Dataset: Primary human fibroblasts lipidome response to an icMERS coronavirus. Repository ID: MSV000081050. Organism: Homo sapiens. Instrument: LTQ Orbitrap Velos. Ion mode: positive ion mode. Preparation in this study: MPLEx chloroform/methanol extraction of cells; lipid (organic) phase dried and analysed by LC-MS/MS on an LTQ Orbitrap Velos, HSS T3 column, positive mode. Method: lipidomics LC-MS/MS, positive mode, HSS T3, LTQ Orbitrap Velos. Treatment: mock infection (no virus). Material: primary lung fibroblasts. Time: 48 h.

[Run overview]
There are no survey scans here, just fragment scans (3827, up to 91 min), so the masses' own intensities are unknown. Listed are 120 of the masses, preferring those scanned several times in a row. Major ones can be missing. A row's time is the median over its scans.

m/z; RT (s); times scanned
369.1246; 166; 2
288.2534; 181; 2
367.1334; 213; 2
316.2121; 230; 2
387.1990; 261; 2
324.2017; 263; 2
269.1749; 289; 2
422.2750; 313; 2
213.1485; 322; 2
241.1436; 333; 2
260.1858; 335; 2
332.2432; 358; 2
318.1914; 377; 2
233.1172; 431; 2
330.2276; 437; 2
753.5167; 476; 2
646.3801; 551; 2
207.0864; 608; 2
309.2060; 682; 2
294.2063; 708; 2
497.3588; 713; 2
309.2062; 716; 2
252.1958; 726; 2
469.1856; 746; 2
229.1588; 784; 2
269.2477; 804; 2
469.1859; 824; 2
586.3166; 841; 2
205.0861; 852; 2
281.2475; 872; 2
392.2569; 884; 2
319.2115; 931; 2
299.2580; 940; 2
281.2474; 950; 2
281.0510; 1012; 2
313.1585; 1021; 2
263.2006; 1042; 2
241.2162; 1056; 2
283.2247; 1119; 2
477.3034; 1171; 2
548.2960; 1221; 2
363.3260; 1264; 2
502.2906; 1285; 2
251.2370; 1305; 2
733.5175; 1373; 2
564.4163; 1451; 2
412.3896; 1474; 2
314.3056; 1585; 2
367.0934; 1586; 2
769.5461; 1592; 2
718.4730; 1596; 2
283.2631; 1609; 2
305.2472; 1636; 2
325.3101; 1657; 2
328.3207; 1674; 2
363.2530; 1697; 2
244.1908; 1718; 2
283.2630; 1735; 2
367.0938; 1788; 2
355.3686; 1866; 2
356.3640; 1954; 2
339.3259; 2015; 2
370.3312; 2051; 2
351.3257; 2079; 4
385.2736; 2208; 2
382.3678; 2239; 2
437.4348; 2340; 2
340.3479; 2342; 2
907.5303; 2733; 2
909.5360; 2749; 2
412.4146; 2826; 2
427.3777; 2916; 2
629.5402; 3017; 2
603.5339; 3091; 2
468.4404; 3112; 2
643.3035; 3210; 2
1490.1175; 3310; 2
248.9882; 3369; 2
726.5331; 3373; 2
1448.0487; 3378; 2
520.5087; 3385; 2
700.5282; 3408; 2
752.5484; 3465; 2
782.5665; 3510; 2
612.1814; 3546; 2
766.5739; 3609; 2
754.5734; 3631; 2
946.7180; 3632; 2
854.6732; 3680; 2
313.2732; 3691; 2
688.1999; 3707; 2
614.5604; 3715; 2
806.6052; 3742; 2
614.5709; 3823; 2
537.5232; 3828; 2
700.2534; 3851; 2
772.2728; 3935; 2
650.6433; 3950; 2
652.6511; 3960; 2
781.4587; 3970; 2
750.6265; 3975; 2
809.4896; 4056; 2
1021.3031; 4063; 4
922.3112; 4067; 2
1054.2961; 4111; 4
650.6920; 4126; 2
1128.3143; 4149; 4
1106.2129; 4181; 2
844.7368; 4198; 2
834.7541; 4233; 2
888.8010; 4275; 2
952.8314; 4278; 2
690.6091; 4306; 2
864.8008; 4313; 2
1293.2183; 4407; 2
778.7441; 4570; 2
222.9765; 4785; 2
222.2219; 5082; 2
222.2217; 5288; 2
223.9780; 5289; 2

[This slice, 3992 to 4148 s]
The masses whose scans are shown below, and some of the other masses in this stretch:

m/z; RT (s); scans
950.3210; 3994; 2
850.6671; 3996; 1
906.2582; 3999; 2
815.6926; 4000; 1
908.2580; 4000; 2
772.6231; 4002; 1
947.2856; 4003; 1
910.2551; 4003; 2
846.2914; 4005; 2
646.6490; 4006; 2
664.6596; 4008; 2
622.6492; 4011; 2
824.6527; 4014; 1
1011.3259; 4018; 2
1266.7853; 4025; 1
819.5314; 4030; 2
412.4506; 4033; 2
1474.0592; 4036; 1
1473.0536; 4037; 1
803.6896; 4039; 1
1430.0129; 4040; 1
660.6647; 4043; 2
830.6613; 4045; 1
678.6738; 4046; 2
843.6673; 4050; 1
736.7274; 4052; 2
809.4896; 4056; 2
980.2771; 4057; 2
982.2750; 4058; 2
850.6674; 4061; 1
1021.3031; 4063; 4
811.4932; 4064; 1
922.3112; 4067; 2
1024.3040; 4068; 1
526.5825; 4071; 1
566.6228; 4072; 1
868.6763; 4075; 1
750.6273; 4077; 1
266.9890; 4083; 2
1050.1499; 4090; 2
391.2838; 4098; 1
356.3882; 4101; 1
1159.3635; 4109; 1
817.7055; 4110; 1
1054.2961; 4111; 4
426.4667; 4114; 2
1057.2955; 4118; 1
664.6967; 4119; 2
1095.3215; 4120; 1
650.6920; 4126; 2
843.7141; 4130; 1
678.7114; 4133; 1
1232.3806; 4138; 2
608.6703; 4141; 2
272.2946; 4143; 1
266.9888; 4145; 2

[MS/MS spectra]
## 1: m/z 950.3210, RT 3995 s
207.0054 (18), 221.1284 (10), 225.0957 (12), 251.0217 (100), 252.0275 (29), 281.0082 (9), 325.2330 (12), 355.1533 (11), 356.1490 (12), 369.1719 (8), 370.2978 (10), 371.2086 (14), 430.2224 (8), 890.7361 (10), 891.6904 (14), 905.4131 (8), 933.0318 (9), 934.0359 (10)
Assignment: Reads as siloxane background ion. A better scan would help confirm this.

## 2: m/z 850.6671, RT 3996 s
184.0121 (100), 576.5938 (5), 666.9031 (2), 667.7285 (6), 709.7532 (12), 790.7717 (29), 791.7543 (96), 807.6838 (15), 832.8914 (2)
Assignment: Tentatively the lipid PC 42:3 (C50H94NO8P, [M+H-H2O]+). Much of the strong signal is not assigned to this ion.

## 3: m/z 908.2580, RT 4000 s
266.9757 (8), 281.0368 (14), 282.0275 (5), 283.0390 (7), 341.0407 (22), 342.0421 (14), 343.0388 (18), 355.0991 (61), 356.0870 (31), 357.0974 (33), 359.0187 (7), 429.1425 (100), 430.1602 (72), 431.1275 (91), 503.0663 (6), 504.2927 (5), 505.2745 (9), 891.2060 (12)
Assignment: Reads as siloxane background ion. A better scan would help confirm this.

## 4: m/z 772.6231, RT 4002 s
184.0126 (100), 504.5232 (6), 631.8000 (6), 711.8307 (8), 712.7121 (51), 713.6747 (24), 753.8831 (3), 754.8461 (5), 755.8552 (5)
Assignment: Ion formula probably C44H87NO7P+. A better scan would help confirm this.

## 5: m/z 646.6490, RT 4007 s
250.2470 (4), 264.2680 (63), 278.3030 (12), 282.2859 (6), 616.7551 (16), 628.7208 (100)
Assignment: Level 3: Cer 18:1;O2/25:0 | C43H85NO3 | [M+H-H2O]+. Double-bond positions are not determined.
Peak assignments:
264.2680 C18H34N+

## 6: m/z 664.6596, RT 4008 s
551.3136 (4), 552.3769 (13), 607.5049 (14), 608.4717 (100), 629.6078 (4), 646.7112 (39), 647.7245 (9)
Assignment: Ion formula probably C43H86NO3+. Much of the strong signal is not assigned to this ion.

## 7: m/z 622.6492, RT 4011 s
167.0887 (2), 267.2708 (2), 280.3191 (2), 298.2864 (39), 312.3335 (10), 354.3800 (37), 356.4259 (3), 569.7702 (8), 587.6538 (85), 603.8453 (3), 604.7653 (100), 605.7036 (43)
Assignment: Ion formula C41H84NO2+; adduct and structure open. A better scan would help confirm this. Much of the strong signal is not assigned to this ion.

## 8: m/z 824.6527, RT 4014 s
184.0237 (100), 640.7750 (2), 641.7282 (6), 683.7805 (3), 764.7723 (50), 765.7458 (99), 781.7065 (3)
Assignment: Ion formula probably C48H91NO7P+. Much of the strong signal is not assigned to this ion.

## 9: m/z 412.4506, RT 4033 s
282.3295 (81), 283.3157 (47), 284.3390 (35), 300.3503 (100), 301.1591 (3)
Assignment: Ion formula C27H58NO+; adduct and structure open. A better scan would help confirm this. Much of the strong signal is not assigned to this ion.

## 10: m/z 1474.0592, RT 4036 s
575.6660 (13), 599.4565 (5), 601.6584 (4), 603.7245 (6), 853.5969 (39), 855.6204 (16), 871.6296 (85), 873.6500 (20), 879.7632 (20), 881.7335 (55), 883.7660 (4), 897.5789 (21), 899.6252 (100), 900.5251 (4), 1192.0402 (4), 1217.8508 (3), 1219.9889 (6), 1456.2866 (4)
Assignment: Ion formula probably C81H152NO17P2+. The selected precursor is its M+1 isotope peak.

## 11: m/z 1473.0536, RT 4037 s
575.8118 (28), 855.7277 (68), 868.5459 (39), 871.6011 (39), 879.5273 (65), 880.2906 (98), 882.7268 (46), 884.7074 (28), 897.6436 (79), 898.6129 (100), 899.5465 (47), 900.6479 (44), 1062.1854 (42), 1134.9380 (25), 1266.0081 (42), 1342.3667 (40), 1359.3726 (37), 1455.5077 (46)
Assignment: Ion formula probably C81H152NO17P2+. Much of the strong signal is not assigned to this ion.

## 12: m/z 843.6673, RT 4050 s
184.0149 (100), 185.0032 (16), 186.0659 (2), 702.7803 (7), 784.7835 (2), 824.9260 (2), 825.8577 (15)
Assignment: Tentatively the lipid PC 40:2 (C48H92NO8P, [M+H]+). The selected precursor is its M+1 isotope peak.

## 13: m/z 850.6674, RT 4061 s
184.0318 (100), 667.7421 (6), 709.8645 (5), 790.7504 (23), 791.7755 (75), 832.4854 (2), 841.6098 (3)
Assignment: Tentatively the lipid PC 42:3 (C50H94NO8P, [M+H-H2O]+).

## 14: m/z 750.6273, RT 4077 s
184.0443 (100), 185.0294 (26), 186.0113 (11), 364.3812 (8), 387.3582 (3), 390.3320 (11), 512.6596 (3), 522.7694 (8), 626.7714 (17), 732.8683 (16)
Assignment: Ion formula probably C45H84NO7+. A better scan would help confirm this.
Peak assignments:
184.0443 C4H10NO7+

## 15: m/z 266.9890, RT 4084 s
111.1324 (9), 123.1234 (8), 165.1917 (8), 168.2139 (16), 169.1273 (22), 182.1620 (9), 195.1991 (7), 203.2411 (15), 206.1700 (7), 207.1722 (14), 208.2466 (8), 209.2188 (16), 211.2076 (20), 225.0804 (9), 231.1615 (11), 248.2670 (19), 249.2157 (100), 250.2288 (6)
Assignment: Reads as inorganic or metal-containing ion. A better scan would help confirm this.

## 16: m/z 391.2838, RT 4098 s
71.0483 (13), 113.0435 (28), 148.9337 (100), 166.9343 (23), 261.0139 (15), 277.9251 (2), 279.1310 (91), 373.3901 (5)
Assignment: Ion formula probably C24H39O4+. A better scan would help confirm this. Much of the strong signal is not assigned to this ion.

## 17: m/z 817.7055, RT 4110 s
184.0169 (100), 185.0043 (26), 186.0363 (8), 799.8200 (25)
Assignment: Ion formula probably C47H96N2O6P+. The selected precursor is its M+2 isotope peak.

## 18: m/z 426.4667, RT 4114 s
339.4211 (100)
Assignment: Ion formula probably C28H60NO+. Much of the strong signal is not assigned to this ion.

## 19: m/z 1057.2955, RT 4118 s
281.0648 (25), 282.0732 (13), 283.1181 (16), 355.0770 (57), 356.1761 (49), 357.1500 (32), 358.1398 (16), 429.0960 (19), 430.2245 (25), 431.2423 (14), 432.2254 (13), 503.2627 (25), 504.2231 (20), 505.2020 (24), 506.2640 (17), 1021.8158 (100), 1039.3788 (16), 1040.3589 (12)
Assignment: Reads as siloxane background ion. A better scan would help confirm this.

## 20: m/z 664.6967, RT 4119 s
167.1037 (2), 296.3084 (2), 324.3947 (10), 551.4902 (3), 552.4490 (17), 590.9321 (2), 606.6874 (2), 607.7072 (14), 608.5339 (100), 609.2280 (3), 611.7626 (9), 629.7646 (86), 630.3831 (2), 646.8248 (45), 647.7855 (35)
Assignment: Ion formula probably C44H90NO2+. A better scan would help confirm this. Much of the strong signal is not assigned to this ion.

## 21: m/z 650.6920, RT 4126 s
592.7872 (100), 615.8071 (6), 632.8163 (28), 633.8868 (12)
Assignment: Reads as inorganic or metal-containing ion.

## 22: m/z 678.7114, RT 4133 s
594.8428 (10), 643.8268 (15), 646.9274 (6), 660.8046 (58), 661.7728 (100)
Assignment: Ion formula probably C45H92NO2+. A better scan would help confirm this.

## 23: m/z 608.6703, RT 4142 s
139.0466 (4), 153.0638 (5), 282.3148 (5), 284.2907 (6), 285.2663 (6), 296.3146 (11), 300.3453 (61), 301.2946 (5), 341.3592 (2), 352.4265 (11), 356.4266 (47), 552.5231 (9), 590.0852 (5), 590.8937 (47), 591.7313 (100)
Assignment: Ion formula probably C41H86NO+.

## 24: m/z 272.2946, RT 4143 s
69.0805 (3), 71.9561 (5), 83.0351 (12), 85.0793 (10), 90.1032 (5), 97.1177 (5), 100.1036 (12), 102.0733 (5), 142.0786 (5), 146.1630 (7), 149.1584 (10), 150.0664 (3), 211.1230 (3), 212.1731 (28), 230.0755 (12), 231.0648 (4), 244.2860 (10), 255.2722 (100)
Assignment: Ion formula probably C17H38NO+. A better scan would help confirm this.

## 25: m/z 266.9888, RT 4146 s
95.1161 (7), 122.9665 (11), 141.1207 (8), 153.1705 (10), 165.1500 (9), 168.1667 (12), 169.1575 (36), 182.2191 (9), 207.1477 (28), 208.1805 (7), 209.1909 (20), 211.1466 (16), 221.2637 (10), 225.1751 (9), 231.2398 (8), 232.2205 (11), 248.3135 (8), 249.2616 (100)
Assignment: Reads as inorganic or metal-containing ion. A better scan would help confirm this.

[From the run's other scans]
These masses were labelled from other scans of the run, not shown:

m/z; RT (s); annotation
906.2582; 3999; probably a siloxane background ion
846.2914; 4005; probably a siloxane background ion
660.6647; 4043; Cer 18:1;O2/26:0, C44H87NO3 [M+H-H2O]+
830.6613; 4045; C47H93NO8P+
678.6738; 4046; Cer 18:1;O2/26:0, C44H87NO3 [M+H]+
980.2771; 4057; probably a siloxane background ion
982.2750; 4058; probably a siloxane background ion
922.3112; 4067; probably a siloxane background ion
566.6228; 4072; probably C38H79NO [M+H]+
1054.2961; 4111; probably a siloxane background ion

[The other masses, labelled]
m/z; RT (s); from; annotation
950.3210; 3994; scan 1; probably a siloxane background ion
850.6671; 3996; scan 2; tentatively PC 42:3, C50H94NO8P [M+H-H2O]+ (the spectrum may be mixed)
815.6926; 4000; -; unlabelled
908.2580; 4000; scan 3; probably a siloxane background ion
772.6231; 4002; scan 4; tentatively C44H87NO7P+
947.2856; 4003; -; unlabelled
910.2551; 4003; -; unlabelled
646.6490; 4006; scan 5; Cer 18:1;O2/25:0, C43H85NO3 [M+H-H2O]+
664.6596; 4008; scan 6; tentatively C43H86NO3+ (the spectrum may be mixed)
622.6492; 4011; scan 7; probably C41H84NO2+ (the spectrum may be mixed)
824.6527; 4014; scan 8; tentatively C48H91NO7P+ (the spectrum may be mixed)
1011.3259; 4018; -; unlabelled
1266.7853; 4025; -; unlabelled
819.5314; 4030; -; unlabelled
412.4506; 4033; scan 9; probably C27H58NO+ (the spectrum may be mixed)
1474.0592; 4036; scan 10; perhaps an isotope peak of C81H152NO17P2+
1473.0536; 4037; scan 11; tentatively C81H152NO17P2+ (the spectrum may be mixed)
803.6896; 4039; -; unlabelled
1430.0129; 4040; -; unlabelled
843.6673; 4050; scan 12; perhaps an isotope peak of C48H93NO8P+
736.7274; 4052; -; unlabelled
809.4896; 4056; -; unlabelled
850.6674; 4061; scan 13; tentatively PC 42:3, C50H94NO8P [M+H-H2O]+
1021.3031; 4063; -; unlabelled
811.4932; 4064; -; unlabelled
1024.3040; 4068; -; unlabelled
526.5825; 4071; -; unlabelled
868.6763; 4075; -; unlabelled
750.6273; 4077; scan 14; tentatively C45H84NO7+
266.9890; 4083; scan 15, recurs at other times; probably an inorganic or metal-containing ion (perhaps background, or a peak's tail)
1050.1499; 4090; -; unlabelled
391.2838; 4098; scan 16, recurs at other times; tentatively C24H39O4+ (the spectrum may be mixed) (perhaps background, or a peak's tail)
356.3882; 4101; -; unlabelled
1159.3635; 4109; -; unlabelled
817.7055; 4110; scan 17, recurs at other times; perhaps an isotope peak of C47H96N2O6P+ (perhaps background, or a peak's tail)
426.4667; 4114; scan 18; tentatively C28H60NO+ (the spectrum may be mixed)
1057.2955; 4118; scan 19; probably a siloxane background ion
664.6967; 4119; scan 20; tentatively C44H90NO2+ (the spectrum may be mixed)
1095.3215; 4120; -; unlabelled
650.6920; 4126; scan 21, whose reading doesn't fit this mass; unlabelled
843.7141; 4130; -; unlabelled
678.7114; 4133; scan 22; tentatively C45H92NO2+
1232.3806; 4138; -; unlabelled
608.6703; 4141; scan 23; tentatively C41H86NO+
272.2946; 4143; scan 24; tentatively C17H38NO+
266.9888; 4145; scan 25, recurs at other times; probably an inorganic or metal-containing ion (perhaps background, or a peak's tail)